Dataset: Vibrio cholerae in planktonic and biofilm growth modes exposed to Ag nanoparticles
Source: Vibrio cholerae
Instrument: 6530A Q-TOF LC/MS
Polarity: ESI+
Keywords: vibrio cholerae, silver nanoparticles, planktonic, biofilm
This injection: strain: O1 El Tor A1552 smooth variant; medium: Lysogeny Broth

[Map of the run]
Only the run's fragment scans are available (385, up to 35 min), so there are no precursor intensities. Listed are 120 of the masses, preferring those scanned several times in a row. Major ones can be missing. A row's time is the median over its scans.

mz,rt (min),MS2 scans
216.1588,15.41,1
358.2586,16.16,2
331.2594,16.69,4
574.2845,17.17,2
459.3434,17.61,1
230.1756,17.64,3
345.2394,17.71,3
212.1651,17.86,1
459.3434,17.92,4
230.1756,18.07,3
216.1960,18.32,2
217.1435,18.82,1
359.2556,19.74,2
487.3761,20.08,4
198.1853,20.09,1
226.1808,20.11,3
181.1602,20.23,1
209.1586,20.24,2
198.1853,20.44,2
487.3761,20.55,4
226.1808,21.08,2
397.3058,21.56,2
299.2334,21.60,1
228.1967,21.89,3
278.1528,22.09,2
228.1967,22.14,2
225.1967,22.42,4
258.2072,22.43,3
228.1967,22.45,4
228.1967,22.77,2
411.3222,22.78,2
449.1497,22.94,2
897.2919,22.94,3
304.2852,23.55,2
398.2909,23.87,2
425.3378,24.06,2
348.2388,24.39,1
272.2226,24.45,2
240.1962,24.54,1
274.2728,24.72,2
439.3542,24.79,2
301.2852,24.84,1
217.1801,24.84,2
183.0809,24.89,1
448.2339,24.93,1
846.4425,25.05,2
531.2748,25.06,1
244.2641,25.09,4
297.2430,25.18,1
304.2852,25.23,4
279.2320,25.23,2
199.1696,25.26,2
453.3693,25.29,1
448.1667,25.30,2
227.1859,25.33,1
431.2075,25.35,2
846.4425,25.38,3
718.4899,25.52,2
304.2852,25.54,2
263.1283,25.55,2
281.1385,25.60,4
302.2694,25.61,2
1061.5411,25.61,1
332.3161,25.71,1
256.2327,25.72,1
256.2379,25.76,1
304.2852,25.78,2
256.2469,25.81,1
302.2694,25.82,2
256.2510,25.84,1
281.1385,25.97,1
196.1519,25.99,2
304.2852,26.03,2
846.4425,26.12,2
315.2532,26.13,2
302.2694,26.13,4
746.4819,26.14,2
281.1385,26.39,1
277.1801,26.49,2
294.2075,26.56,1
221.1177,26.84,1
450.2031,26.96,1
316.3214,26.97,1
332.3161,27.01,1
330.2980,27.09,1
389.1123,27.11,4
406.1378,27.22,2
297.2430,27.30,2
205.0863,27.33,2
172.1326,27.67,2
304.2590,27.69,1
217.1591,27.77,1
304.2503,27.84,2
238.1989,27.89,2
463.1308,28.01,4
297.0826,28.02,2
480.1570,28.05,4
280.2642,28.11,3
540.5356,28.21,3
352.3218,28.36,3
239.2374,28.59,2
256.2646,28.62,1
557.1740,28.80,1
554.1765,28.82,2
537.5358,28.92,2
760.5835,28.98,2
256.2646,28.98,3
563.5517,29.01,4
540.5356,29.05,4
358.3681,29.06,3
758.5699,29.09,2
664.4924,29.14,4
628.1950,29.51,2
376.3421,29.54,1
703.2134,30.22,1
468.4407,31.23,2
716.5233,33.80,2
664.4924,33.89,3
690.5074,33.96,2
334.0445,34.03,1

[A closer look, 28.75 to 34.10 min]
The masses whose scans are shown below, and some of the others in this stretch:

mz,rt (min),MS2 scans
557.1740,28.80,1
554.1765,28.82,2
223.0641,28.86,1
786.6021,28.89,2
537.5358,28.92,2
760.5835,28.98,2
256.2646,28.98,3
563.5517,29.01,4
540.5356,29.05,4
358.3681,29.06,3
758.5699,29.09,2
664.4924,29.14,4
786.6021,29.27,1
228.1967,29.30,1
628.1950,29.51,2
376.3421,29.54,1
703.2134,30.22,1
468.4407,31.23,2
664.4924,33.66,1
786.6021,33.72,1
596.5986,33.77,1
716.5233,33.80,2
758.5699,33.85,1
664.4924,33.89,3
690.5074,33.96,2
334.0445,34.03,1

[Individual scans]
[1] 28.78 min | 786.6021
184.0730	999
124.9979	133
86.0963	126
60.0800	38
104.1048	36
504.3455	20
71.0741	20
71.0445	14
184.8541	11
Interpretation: [M+H]+ of PC 36:2, C44H84NO8P (rule-based lipid annotation).
Fragment ions:
m/z 184.0730 C5H15NO4P+
m/z 86.0963 C5H12N+

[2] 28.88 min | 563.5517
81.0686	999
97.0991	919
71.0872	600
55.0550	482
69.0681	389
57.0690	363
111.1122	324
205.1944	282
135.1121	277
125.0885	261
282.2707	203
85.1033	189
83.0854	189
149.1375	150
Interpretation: Tentative composition C36H71N2O2+.

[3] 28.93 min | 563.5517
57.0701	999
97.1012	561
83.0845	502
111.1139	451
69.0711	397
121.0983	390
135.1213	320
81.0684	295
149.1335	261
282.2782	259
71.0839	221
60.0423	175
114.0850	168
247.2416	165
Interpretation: C36H71N2O2+; most likely C36H70N2O2 as [M+H]+. No structure assigned.

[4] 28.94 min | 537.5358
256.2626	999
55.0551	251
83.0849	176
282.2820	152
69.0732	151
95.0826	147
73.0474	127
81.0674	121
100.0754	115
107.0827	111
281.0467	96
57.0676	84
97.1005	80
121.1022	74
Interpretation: Tentative composition C34H69N2O2+. Estimated probability 0.80.
Fragment ions:
m/z 256.2626 C16H34NO+
m/z 100.0754 C5H10NO+
m/z 97.1005 C7H13+
m/z 83.0849 C6H11+

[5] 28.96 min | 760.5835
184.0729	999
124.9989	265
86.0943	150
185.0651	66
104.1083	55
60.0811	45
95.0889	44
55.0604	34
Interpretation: phosphatidylcholine; PC 34:1; C42H82NO8P; [M+H]+.
Fragment ions:
m/z 184.0729 C5H15NO4P+
m/z 124.9989 C2H6O4P+
m/z 60.0811 C3H10N+

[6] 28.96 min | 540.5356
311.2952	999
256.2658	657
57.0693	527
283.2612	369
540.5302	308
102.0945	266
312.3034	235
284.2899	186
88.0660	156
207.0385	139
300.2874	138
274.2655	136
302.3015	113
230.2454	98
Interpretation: Tentative composition C34H70NO3+. This spectrum alone may not be enough to confirm it.

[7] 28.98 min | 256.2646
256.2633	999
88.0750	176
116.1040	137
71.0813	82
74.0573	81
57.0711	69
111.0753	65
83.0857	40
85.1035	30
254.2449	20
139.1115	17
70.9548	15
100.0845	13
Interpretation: Tentatively Palmitamide, CCCCCCCCCCCCCCCC(N)=O or a related isomer (C16H33NO, [M+H]+).

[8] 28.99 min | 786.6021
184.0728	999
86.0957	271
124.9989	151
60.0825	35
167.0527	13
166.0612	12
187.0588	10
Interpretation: phosphatidylcholine; PC 36:2; C44H84NO8P; [M+H]+. Sum composition; the individual chains are not resolved.
Fragment ions:
m/z 184.0728 C5H15NO4P+
m/z 124.9989 C2H6O4P+
m/z 86.0957 C5H12N+

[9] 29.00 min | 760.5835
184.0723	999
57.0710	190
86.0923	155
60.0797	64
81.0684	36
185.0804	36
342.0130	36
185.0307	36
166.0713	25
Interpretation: Lipid: PC 34:1 (C42H82NO8P, [M+H]+).
Fragment ions:
m/z 184.0723 C5H15NO4P+
m/z 60.0797 C3H10N+

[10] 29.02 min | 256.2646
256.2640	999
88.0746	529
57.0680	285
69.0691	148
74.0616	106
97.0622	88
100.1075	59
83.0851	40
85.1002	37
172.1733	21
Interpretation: Fragments with one fitting formula: 83.0851 C6H11+, 69.0691 C5H9+.

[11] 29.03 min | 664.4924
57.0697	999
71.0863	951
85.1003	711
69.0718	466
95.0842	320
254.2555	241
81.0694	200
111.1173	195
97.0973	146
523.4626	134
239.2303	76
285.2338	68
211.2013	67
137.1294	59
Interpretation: Composition C35H71NO8P+; not identified further. Estimated probability 0.98. Class: Glycerophospholipids. A better scan would help confirm this.
Fragment ions:
m/z 95.0842 C7H11+
m/z 85.1003 C6H13+
m/z 81.0694 C6H9+
m/z 57.0697 C4H9+

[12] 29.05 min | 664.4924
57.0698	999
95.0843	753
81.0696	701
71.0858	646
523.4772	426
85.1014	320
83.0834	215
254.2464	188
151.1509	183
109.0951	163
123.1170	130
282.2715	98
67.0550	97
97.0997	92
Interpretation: Composition C35H71NO8P+; not identified further. Estimated probability 1.00. Class: Glycerophospholipids.
Fragment ions:
m/z 254.2464 C16H32NO+
m/z 123.1170 C9H15+
m/z 97.0997 C7H13+
m/z 95.0843 C7H11+
m/z 85.1014 C6H13+
m/z 81.0696 C6H9+
m/z 71.0858 C5H11+
m/z 57.0698 C4H9+

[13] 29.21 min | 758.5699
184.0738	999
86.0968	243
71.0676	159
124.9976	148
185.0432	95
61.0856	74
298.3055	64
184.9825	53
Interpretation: phosphatidylcholine; PC 34:2; C42H80NO8P; [M+H]+.
Fragment ions:
m/z 185.0432 C8H9O5+
m/z 86.0968 C5H12N+

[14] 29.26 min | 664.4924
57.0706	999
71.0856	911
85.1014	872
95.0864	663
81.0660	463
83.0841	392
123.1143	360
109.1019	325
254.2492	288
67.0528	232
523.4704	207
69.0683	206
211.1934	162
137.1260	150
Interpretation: Neutral losses: C2H8NO4P to 523.4704. Fragments with one fitting formula: 71.0856 C5H11+.

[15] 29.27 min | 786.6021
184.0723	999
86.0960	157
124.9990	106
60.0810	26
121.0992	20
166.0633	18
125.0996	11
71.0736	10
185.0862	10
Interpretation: [M+H]+ of PC 36:2, C44H84NO8P (rule-based lipid annotation).
Fragment ions:
m/z 184.0723 C5H15NO4P+
m/z 124.9990 C2H6O4P+
m/z 86.0960 C5H12N+

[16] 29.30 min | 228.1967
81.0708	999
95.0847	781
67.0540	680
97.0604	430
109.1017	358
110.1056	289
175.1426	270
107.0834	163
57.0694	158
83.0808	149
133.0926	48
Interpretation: Tentative composition C13H26NO2+. This spectrum alone may not be enough to confirm it.

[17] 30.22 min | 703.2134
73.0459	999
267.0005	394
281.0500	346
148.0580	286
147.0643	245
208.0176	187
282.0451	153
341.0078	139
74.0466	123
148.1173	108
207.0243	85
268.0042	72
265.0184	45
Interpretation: Reads as siloxane background ion. Estimated probability 0.95.

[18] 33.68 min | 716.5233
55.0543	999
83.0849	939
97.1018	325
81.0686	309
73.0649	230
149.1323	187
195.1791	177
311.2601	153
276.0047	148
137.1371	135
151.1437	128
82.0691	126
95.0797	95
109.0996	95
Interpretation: C39H75NO8P+; most likely C39H74NO8P as [M+H]+. No structure assigned. Estimated probability 1.00. Class: Glycerophospholipids.
Fragment ions:
m/z 311.2601 C22H33N+•
m/z 149.1323 C11H17+
m/z 83.0849 C6H11+
m/z 81.0686 C6H9+
m/z 73.0649 C4H9O+
m/z 55.0543 C4H7+

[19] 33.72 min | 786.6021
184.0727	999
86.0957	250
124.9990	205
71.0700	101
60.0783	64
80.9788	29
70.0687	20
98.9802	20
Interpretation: Fragments are those of a phosphatidylcholine. Mass fits PC 36:2, C44H84NO8P, as [M+H]+. Only the total of carbons and double bonds is known.
Fragment ions:
m/z 184.0727 C5H15NO4P+
m/z 124.9990 C2H6O4P+
m/z 86.0957 C5H12N+

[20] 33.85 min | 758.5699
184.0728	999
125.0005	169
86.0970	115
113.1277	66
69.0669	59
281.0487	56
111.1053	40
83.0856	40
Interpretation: Level 3: PC 34:2 | C42H80NO8P | [M+H]+.
Fragment ions:
m/z 184.0728 C5H15NO4P+
m/z 86.0970 C5H12N+

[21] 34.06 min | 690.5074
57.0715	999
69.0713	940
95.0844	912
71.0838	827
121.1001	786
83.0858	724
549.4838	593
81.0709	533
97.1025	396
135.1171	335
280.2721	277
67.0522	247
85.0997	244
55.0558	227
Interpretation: Level 3: PE 32:1 | C37H72NO8P | [M+H]+. Sum composition; the individual chains are not resolved.
Fragment ions:
m/z 549.4838 C35H65O4+
m/z 135.1171 C10H15+
m/z 121.1001 C9H13+
m/z 95.0844 C7H11+
m/z 83.0858 C6H11+

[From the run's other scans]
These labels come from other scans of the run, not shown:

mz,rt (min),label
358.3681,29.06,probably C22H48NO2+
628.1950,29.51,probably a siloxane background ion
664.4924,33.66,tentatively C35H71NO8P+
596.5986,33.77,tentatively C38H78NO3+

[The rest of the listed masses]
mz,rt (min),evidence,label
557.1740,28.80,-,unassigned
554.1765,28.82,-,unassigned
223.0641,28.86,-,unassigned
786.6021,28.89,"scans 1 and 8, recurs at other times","PC 36:2, C44H84NO8P [M+H]+ (perhaps background, or a peak's tail)"
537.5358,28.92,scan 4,tentatively C34H69N2O2+
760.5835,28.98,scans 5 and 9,"PC 34:1, C42H82NO8P [M+H]+"
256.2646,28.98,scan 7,"tentatively Palmitamide or an isomer, C16H33NO [M+H]+, usually a lab contaminant"
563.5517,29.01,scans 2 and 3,probably C36H70N2O2 [M+H]+
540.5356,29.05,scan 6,tentatively C34H70NO3+
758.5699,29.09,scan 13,"PC 34:2, C42H80NO8P [M+H]+"
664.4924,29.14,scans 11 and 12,probably C35H71NO8P+
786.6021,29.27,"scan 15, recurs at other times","PC 36:2, C44H84NO8P [M+H]+ (perhaps background, or a peak's tail)"
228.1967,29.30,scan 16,tentatively C13H26NO2+
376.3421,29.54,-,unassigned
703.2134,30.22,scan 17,probably a siloxane background ion
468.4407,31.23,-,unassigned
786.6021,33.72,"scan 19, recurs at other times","PC 36:2, C44H84NO8P [M+H]+ (perhaps background, or a peak's tail)"
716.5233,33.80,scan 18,probably C39H74NO8P [M+H]+
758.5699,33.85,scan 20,"PC 34:2, C42H80NO8P [M+H]+"
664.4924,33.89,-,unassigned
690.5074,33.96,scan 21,"PE 32:1, C37H72NO8P [M+H]+"
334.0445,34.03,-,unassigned